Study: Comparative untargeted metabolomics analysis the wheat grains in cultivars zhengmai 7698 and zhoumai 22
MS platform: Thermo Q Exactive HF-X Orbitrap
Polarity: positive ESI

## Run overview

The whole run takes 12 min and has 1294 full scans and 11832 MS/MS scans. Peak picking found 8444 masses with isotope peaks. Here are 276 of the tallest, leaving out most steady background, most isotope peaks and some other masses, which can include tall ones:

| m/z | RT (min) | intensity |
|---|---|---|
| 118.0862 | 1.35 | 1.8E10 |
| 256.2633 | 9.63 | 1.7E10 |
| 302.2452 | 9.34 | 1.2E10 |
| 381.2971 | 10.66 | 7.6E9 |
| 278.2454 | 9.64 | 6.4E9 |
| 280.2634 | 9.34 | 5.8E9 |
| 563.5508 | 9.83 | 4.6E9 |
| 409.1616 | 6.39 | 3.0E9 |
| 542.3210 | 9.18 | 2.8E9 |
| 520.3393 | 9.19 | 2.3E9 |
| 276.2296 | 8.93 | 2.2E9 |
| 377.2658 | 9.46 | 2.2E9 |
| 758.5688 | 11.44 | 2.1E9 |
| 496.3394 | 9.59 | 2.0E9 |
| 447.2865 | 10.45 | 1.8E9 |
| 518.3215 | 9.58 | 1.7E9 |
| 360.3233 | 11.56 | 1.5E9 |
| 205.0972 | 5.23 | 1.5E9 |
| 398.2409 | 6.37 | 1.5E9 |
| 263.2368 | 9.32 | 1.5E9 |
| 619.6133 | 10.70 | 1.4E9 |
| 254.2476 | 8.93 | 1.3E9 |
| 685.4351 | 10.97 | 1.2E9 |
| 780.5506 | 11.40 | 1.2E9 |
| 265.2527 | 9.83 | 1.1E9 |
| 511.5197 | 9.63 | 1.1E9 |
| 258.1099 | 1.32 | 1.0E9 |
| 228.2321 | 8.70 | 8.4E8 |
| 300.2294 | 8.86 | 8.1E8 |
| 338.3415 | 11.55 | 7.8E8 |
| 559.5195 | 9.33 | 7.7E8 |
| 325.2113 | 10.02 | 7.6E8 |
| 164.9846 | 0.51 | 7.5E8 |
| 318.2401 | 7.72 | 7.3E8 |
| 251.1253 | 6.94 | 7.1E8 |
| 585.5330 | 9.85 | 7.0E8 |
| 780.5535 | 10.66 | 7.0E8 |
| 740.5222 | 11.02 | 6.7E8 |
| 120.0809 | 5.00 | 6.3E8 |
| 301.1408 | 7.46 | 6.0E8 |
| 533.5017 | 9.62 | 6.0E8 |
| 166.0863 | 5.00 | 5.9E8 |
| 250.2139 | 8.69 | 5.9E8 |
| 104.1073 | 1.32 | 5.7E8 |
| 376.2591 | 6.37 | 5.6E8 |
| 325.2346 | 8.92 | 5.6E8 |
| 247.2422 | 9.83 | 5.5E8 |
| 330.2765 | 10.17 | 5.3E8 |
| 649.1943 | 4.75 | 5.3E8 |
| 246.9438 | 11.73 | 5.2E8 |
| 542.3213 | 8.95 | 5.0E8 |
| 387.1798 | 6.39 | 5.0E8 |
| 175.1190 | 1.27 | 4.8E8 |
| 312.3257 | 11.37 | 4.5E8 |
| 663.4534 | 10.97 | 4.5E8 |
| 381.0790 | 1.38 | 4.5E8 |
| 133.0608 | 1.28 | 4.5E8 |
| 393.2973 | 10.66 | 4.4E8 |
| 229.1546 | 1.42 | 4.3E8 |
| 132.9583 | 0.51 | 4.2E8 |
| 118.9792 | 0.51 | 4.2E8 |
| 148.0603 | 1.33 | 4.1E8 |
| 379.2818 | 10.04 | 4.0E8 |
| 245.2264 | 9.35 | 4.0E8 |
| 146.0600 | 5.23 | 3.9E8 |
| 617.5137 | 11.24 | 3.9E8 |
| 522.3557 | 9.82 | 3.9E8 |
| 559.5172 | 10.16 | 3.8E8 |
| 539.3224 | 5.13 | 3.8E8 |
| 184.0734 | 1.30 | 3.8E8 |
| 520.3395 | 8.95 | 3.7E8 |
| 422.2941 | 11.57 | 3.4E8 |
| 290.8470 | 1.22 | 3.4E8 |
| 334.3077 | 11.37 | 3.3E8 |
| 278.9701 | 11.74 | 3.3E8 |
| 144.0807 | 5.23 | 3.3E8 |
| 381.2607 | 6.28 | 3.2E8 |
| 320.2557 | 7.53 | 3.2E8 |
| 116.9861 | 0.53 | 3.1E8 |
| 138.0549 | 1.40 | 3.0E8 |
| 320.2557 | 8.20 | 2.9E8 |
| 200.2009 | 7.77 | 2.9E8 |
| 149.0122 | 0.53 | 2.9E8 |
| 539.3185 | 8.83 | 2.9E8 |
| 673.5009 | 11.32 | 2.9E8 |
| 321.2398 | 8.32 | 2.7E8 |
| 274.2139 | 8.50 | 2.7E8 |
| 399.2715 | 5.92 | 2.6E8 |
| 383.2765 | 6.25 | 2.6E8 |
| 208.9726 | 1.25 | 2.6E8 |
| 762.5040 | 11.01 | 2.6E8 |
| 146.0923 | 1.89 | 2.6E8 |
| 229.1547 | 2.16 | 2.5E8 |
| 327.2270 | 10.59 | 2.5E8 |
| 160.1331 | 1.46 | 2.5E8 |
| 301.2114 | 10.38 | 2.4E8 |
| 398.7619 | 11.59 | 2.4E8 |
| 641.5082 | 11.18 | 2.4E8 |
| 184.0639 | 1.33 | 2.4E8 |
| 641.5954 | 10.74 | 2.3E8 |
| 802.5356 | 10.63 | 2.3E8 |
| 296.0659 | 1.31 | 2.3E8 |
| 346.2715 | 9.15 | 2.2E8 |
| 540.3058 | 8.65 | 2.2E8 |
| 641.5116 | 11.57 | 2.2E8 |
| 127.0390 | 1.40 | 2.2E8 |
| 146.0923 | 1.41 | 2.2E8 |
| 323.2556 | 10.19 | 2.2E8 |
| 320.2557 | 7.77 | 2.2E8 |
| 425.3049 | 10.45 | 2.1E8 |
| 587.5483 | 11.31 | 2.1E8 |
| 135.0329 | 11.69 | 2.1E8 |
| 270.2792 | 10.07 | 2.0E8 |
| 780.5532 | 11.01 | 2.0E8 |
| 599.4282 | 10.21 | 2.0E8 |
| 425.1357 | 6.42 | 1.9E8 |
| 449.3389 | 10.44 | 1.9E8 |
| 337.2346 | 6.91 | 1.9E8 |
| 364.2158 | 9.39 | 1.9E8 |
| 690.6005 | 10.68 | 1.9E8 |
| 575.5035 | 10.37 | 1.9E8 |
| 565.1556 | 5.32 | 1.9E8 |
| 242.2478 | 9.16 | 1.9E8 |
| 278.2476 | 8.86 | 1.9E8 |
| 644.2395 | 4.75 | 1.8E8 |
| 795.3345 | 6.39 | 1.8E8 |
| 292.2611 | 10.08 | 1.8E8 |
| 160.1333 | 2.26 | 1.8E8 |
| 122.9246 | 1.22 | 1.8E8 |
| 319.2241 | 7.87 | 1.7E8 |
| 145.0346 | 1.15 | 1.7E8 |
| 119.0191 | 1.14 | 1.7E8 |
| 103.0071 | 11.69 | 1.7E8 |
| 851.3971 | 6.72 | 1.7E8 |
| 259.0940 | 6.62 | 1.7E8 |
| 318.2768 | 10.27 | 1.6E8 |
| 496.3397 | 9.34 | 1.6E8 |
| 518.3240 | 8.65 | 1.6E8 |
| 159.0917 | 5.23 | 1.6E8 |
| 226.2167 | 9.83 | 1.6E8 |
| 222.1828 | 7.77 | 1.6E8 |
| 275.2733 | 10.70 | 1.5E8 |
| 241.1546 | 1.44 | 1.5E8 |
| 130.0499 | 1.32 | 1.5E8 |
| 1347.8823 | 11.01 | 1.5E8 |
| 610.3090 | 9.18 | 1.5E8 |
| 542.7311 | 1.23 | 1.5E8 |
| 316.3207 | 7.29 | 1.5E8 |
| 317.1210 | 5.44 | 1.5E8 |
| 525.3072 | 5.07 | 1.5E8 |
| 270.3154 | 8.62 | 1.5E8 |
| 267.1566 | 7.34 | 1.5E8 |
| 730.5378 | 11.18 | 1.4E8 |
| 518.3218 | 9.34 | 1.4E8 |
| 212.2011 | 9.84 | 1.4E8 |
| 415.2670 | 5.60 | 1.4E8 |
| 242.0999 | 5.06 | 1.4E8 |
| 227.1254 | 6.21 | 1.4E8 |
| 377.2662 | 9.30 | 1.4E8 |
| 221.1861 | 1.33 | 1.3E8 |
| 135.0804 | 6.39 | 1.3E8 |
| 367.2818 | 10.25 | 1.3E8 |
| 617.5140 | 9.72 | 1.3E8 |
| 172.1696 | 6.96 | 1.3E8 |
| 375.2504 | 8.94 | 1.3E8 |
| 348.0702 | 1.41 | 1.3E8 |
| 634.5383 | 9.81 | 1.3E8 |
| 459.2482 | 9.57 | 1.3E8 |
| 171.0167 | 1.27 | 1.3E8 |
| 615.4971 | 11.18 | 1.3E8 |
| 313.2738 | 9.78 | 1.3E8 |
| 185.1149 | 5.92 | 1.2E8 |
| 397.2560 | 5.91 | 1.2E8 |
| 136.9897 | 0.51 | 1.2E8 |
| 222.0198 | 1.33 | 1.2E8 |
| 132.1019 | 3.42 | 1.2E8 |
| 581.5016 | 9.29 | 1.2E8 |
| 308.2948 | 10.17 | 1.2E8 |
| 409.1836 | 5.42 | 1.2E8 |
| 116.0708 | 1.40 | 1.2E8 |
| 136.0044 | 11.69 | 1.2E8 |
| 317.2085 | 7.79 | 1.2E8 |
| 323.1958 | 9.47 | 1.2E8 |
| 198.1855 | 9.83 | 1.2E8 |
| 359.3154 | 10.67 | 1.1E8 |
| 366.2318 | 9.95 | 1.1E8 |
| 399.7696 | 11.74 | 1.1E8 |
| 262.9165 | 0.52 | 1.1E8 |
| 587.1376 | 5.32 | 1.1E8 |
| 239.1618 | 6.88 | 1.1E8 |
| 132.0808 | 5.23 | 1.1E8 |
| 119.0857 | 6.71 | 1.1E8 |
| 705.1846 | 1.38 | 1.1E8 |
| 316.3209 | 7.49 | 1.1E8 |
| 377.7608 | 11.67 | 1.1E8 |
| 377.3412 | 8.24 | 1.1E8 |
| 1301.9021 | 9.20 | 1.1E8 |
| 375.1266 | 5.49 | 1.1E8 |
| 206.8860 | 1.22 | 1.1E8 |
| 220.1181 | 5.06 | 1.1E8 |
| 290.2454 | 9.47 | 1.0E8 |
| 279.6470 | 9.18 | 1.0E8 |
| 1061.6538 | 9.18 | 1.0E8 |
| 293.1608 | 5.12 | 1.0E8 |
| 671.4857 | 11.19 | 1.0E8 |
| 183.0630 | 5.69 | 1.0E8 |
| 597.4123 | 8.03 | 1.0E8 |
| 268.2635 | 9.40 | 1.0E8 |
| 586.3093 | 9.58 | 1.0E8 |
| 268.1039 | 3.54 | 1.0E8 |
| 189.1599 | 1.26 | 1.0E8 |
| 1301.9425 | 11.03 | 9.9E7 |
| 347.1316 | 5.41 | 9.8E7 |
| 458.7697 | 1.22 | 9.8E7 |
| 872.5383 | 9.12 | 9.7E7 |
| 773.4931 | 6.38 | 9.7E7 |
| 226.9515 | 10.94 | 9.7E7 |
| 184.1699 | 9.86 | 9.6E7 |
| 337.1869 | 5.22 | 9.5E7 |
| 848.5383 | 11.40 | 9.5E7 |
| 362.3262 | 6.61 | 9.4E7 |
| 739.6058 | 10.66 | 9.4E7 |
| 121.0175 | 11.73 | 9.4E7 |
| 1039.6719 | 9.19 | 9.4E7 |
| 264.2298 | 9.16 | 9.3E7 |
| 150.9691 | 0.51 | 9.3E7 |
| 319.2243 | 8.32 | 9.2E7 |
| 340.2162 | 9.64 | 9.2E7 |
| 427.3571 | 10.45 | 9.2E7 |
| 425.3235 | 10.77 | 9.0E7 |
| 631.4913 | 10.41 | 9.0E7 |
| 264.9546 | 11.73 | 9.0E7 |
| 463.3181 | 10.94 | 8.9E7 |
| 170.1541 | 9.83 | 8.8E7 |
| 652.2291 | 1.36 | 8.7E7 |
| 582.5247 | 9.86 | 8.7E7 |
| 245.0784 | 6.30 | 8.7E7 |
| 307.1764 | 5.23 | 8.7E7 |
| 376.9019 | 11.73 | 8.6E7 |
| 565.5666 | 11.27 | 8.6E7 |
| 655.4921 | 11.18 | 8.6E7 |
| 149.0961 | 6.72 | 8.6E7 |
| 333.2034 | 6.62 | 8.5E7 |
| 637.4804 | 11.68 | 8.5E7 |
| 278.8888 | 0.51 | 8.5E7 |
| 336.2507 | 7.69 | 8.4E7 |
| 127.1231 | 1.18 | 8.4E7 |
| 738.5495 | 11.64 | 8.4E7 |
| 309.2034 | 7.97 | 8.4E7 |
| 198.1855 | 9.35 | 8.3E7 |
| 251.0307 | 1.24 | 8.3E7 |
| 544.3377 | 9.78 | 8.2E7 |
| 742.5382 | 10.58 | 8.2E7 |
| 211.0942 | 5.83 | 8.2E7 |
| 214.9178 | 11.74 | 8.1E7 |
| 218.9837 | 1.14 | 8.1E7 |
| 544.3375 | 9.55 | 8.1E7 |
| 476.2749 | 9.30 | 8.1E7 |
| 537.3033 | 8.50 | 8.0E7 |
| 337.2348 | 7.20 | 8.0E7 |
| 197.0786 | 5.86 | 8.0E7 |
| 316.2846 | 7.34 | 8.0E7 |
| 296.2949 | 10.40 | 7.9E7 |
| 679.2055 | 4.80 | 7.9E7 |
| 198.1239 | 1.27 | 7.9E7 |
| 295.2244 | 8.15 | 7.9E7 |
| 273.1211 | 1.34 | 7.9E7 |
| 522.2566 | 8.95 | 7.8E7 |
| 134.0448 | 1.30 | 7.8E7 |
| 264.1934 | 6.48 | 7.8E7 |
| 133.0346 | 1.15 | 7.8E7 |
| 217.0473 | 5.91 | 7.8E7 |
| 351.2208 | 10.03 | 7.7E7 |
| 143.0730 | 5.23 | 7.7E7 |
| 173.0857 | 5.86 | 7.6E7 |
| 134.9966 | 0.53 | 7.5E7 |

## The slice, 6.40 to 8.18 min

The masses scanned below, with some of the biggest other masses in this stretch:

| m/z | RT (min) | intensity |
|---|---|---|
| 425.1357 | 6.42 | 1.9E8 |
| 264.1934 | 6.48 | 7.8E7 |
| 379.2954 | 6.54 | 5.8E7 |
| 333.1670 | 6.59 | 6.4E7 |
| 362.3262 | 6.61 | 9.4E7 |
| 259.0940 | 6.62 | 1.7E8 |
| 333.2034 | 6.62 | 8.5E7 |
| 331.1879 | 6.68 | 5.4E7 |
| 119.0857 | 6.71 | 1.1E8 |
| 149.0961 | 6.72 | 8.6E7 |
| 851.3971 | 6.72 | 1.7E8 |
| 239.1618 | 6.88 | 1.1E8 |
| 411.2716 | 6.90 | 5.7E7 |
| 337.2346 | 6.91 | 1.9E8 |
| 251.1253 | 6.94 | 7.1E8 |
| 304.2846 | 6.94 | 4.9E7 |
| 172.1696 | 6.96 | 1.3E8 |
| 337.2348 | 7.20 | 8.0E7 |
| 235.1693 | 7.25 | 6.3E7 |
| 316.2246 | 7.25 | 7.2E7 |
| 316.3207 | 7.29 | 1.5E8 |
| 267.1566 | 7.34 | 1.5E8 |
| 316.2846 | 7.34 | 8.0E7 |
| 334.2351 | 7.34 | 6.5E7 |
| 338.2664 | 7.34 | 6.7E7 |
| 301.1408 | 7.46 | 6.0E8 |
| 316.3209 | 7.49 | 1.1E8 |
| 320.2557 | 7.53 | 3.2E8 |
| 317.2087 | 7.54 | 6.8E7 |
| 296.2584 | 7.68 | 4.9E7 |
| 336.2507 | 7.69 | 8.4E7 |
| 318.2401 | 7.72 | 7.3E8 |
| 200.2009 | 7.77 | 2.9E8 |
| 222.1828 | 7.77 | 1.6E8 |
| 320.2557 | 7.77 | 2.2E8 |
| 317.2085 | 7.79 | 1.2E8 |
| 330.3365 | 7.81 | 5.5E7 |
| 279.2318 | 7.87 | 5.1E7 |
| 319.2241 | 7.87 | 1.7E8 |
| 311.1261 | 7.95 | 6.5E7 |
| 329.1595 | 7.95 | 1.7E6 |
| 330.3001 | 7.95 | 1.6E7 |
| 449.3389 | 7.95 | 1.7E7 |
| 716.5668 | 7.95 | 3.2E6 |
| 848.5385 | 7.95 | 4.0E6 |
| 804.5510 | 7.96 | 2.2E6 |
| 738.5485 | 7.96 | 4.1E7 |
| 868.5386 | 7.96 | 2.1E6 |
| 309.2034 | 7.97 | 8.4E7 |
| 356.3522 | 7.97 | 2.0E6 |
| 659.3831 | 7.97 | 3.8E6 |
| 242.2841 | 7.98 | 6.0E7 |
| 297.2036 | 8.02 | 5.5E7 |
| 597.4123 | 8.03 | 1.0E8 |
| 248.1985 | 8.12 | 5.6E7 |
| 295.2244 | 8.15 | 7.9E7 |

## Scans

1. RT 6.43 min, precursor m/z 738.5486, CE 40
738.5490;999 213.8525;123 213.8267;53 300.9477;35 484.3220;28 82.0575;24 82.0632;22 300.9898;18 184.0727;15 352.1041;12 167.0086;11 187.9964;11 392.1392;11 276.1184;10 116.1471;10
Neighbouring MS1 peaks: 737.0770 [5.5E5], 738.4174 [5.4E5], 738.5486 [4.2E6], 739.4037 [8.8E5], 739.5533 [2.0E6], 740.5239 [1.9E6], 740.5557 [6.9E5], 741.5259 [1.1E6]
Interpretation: Tentative composition C40H77NNaO9+. This scan alone may not settle the call.

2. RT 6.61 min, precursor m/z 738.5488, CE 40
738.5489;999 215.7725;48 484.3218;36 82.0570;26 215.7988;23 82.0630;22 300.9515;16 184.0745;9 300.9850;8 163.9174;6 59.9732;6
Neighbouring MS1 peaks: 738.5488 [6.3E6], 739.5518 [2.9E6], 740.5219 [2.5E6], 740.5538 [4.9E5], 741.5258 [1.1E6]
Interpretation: Tentative composition C40H77NNaO9+. This scan alone may not settle the call.

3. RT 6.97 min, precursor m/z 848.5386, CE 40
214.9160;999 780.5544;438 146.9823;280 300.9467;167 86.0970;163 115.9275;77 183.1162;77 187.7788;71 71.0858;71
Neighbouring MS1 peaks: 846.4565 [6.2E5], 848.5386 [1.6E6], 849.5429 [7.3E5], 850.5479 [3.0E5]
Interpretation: Small ions: 86.0970 C5H12N+, 71.0858 C5H11+. Often a marker: 86.0970 (leucine or isoleucine immonium); isomers are possible.

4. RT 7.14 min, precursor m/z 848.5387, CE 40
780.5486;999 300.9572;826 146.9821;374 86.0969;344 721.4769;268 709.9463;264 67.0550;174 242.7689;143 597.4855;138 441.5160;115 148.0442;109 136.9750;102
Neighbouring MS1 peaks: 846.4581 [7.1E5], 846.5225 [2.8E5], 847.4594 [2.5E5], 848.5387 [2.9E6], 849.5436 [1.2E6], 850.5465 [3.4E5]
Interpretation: Small ions: 86.0969 C5H12N+, 67.0550 C5H7+. Often a marker: 86.0969 (leucine or isoleucine immonium); isomers are possible.

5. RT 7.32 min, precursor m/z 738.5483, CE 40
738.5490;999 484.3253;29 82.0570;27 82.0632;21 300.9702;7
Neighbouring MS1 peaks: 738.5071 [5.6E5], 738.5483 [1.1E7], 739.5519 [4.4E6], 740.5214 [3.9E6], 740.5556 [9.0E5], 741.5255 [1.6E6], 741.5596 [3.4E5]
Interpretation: Probably HexCer 34:1;O3, C40H77NO9, as [M+Na]+. This scan alone may not settle the call. Confidence 0.78.
Peaks:
  m/z 82.0632 C3H9NNa+
  m/z 484.3253 C24H47NNaO7+
  m/z 738.5490 precursor

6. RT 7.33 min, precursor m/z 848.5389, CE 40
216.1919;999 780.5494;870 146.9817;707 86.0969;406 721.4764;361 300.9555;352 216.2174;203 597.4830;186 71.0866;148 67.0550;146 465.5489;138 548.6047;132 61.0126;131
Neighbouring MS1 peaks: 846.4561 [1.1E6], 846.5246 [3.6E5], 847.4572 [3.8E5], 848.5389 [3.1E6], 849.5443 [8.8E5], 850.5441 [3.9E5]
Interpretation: Small ions: 86.0969 C5H12N+, 67.0550 C5H7+. Often a marker: 86.0969 (leucine or isoleucine immonium); isomers are possible.

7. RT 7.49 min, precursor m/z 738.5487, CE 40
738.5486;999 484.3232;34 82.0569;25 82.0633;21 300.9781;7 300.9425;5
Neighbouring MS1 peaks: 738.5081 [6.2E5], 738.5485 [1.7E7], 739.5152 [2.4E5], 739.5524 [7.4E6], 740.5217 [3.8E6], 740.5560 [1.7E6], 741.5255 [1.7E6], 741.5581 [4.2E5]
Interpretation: Tentative composition C40H77NNaO9+. Another ion of the same compound would help confirm this.

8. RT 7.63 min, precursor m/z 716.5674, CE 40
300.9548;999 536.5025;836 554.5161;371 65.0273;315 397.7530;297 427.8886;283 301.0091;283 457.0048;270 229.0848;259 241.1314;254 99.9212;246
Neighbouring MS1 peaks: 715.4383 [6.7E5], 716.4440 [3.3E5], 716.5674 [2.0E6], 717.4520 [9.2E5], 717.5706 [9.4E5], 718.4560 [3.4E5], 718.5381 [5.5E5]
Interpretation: This mass peaks at the same time as that of scan 5, and together they fit one molecule, C40H77NO9, as [M+Na]+ there and [M+H]+ here. That would make the ion C40H78NO9+.

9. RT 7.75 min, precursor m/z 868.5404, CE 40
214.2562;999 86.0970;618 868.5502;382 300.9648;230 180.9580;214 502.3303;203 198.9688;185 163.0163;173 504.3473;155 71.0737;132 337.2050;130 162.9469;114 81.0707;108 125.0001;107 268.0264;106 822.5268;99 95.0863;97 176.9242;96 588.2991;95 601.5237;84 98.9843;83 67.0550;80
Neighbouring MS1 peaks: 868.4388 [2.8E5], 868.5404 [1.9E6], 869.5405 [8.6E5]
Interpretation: Small ions: 95.0863 C7H11+, 86.0970 C5H12N+, 81.0707 C6H9+, 67.0550 C5H7+. Often a marker: 86.0970 (leucine or isoleucine immonium); isomers are possible.

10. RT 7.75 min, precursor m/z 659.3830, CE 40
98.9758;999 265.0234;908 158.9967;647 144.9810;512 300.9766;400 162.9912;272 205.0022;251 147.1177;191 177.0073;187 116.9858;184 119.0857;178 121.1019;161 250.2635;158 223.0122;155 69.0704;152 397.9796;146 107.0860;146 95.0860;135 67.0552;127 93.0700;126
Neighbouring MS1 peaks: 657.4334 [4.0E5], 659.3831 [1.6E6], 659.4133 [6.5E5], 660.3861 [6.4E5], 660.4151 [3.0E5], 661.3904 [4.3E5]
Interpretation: Small ions: 147.1177 C11H15+, 121.1019 C9H13+, 119.0857 C9H11+, 107.0860 C8H11+, 95.0860 C7H11+, 93.0700 C7H9+, 69.0704 C5H9+.

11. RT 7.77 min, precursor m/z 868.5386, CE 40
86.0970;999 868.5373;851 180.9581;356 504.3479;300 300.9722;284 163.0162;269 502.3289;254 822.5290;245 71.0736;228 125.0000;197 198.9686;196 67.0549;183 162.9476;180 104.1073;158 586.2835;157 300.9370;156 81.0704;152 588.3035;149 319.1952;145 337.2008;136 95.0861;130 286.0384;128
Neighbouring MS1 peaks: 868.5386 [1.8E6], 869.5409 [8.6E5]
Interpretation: Small ions: 104.1073 C5H14NO+, 95.0861 C7H11+, 86.0970 C5H12N+, 81.0704 C6H9+, 67.0549 C5H7+. Often a marker: 104.1073 (choline), 86.0970 (leucine or isoleucine immonium); isomers are possible.

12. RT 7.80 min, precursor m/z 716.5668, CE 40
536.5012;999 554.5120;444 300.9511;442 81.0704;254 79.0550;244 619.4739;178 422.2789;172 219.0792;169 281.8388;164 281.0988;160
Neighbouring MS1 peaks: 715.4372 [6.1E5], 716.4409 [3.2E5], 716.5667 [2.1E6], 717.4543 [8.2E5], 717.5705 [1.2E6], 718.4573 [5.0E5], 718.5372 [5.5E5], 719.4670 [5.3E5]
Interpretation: This mass peaks at the same time as that of scan 5, and the two masses fit one molecule, C40H77NO9, as [M+Na]+ there and [M+H]+ here. That would make the ion C40H78NO9+.

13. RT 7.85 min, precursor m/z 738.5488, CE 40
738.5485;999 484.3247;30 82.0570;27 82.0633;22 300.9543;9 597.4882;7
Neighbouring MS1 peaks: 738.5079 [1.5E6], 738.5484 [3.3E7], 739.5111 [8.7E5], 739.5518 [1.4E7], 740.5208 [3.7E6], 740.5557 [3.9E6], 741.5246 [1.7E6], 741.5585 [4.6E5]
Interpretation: Tentative composition C40H77NNaO9+. Another ion of the same compound would help confirm this. Confidence 0.72.
Peaks:
  m/z 82.0633 C3H9NNa+
  m/z 484.3247 C24H47NNaO7+
  m/z 738.5485 precursor

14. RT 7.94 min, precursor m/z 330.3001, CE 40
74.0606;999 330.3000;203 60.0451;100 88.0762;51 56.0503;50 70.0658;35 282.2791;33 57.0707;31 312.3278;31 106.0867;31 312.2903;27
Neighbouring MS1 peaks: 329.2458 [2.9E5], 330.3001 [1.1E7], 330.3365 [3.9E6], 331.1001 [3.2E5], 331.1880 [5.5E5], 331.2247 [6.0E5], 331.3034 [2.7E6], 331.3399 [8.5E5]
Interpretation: Ion formula C19H40NO3+; adduct and structure open. Confidence 1.00.
Peaks:
  m/z 56.0503 C3H6N+
  m/z 60.0451 C2H6NO+
  m/z 74.0606 C3H8NO+
  m/z 88.0762 C4H10NO+
  m/z 330.3000 precursor

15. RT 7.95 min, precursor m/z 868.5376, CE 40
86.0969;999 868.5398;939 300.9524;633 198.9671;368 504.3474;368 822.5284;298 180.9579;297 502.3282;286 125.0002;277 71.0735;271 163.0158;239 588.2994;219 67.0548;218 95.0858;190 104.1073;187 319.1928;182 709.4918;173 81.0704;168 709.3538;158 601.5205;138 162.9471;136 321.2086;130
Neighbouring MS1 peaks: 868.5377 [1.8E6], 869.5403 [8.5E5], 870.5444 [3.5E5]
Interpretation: Small ions: 104.1073 C5H14NO+, 95.0858 C7H11+, 86.0969 C5H12N+, 81.0704 C6H9+, 67.0548 C5H7+. Often a marker: 104.1073 (choline); isomers are possible.

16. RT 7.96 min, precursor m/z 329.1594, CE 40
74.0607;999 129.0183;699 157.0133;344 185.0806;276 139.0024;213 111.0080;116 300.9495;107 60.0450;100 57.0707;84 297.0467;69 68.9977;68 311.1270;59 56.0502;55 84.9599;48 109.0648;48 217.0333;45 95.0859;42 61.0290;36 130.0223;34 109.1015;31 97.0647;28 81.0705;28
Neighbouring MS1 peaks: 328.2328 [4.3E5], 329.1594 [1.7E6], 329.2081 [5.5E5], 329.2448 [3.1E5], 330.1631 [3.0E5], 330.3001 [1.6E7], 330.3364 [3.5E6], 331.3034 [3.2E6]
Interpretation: Small ions: 111.0080 C5H3O3+, 74.0607 C3H8NO+, 60.0450 C2H6NO+, 57.0707 C4H9+, 56.0502 C3H6N+.

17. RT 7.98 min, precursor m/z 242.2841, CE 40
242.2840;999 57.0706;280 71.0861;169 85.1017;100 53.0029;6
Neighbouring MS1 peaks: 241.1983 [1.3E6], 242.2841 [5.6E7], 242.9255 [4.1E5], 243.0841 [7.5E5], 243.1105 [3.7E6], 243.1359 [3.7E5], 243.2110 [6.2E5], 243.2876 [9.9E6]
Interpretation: Ion formula C16H36N+; adduct and structure open. Confidence 1.00. Likely class: Organonitrogen compounds.
Peaks:
  m/z 57.0706 C4H9+ (loss of C12H27N)
  m/z 71.0861 C5H11+ (loss of C11H25N)
  m/z 85.1017 C6H13+ (loss of C10H23N)
  m/z 242.2840 precursor

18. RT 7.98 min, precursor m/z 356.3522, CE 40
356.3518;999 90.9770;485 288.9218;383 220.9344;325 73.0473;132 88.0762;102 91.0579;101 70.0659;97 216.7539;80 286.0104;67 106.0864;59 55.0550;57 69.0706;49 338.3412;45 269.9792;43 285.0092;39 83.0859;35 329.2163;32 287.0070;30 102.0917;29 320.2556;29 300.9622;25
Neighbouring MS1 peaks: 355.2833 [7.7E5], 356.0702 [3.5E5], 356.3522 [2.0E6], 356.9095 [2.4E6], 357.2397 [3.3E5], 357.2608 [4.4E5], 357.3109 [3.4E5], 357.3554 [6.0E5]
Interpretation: Ion formula C22H46NO2+; adduct and structure open. Another ion of the same compound would help confirm this. Some main peaks are unassigned, so the spectrum may be mixed. The spectrum may be mixed.

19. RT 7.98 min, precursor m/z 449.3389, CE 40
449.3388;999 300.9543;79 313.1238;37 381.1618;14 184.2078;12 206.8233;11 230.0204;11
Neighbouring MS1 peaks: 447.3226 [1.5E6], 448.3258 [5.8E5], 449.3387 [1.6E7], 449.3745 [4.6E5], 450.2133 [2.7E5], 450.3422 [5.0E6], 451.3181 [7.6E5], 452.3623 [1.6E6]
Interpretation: Tentative composition C29H46NaO2+. Another ion of the same compound would help confirm this.

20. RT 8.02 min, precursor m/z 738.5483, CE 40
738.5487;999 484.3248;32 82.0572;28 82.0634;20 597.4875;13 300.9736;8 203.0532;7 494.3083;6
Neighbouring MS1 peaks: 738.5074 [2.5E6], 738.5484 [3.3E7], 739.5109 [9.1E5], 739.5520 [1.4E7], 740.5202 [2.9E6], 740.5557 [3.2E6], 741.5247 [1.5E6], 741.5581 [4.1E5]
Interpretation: Tentative composition C40H77NNaO9+. Another ion of the same compound would help confirm this. Confidence 0.69.
Peaks:
  m/z 82.0634 C3H9NNa+
  m/z 203.0532 C6H12NaO6+
  m/z 484.3248 C24H47NNaO7+
  m/z 494.3083 C25H45NNaO7+
  m/z 738.5487 precursor

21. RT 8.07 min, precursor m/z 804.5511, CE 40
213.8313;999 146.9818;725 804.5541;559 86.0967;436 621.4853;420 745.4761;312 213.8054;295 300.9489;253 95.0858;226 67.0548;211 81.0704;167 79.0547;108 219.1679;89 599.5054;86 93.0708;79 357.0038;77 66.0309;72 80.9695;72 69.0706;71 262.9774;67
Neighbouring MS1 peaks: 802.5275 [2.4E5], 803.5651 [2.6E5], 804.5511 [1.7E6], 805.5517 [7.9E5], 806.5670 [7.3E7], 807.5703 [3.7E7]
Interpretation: Ion formula C44H80NNaO8P+; adduct and structure open. Confidence 0.94. Likely class: Glycerophospholipids.
Peaks:
  m/z 66.0309 C2H5NNa+
  m/z 67.0548 C5H7+
  m/z 69.0706 C5H9+
  m/z 79.0547 C6H7+
  m/z 81.0704 C6H9+
  m/z 86.0967 C5H12N+
  m/z 93.0708 C7H9+
  m/z 95.0858 C7H11+
  m/z 146.9818 C2H5NaO4P+
  m/z 804.5541 precursor

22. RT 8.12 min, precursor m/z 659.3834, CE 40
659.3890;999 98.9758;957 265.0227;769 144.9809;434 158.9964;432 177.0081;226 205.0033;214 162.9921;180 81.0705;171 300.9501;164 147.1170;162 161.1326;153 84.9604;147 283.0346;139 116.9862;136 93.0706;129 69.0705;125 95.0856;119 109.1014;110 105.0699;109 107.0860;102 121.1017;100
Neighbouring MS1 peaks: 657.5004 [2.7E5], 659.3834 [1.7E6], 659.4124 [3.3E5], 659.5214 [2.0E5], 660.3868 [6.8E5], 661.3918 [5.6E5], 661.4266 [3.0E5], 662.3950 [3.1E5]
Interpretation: Small ions: 161.1326 C12H17+, 147.1170 C11H15+, 121.1017 C9H13+, 109.1014 C8H13+, 107.0860 C8H11+, 105.0699 C8H9+, 95.0856 C7H11+, 93.0706 C7H9+, 81.0705 C6H9+, 69.0705 C5H9+.

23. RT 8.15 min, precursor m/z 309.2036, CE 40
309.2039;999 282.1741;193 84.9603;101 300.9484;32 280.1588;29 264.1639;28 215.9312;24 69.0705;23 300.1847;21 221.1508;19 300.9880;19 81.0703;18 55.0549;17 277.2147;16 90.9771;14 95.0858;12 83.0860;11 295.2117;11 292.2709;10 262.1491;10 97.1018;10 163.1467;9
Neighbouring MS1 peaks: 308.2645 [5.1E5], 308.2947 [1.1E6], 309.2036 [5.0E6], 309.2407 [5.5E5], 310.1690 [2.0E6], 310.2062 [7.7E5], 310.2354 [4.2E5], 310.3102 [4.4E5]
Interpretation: Ion C16H30NaO4+, likely [M+Na]+ of C16H30O4; structure open.

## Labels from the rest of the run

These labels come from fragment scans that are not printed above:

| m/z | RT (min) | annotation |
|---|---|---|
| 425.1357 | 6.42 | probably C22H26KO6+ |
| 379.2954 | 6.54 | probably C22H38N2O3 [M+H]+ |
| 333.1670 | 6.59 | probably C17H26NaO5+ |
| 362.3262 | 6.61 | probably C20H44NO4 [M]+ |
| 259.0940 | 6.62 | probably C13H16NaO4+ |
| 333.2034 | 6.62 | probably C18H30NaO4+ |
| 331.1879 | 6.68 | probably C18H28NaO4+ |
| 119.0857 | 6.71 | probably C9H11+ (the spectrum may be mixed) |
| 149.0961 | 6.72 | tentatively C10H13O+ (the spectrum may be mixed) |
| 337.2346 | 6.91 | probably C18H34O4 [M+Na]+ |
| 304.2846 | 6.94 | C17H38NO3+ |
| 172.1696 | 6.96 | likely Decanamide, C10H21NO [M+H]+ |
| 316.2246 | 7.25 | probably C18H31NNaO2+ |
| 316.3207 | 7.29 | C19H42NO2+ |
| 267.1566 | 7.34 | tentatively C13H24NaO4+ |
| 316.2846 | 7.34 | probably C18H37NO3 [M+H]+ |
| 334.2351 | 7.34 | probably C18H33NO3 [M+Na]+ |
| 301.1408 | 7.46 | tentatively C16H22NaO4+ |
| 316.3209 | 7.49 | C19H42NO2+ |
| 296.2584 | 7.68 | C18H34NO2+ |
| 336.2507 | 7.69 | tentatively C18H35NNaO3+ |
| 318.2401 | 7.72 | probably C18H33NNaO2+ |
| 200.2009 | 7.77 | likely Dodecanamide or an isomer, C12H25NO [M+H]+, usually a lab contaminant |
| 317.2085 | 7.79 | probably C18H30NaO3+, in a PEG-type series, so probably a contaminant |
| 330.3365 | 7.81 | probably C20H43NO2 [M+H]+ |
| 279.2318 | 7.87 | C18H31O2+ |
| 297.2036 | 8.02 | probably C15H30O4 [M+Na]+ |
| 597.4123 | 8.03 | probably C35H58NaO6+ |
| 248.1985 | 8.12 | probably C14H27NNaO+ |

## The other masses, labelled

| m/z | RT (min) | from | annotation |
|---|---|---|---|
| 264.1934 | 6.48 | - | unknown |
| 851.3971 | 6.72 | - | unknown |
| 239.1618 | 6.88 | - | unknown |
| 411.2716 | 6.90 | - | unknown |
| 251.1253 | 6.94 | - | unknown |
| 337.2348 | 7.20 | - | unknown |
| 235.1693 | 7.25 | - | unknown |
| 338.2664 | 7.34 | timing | probably [M+Na]+ of the molecule that gives 316.2846 (C18H37NO3) |
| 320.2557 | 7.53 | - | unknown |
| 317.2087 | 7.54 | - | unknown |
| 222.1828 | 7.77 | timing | probably [M+Na]+ of the molecule that gives 200.2009 (likely Dodecanamide or an isomer), usually a lab contaminant |
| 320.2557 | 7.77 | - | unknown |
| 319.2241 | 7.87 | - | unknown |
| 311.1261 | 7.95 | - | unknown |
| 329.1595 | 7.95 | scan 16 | unknown |
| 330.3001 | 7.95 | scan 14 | C19H40NO3+ |
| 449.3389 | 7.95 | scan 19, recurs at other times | tentatively C29H46NaO2+ (perhaps background, or a peak's tail) |
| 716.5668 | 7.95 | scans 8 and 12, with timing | probably [M+H]+ of the molecule that gives 738.5485 (likely HexCer 34:1;O3) |
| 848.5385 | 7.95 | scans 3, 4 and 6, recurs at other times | unknown (perhaps background, or a peak's tail) |
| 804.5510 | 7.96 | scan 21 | C44H80NNaO8P+ |
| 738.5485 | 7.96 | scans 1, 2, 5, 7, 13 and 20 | likely HexCer 34:1;O3, C40H77NO9 [M+Na]+ |
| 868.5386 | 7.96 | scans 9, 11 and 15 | unknown |
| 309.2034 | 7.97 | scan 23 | probably C16H30O4 [M+Na]+ |
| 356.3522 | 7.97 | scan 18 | probably C22H46NO2+ (the spectrum may be mixed) |
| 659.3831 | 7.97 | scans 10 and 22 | unknown |
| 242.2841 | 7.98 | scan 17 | C16H36N+ |
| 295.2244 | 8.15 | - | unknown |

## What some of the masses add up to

- At 7.34 min, 2 masses probably come from one molecule, C18H37NO3: 316.2846 [M+H]+ and 338.2664 [M+Na]+.
- At 7.77 min, 2 masses probably come from one molecule, likely Dodecanamide or an isomer (C12H25NO), usually a lab contaminant: 200.2009 [M+H]+ and 222.1828 [M+Na]+.
- At 7.96 min, 2 masses probably come from one molecule, likely HexCer 34:1;O3 (C40H77NO9): 738.5485 [M+Na]+ and 716.5668 [M+H]+.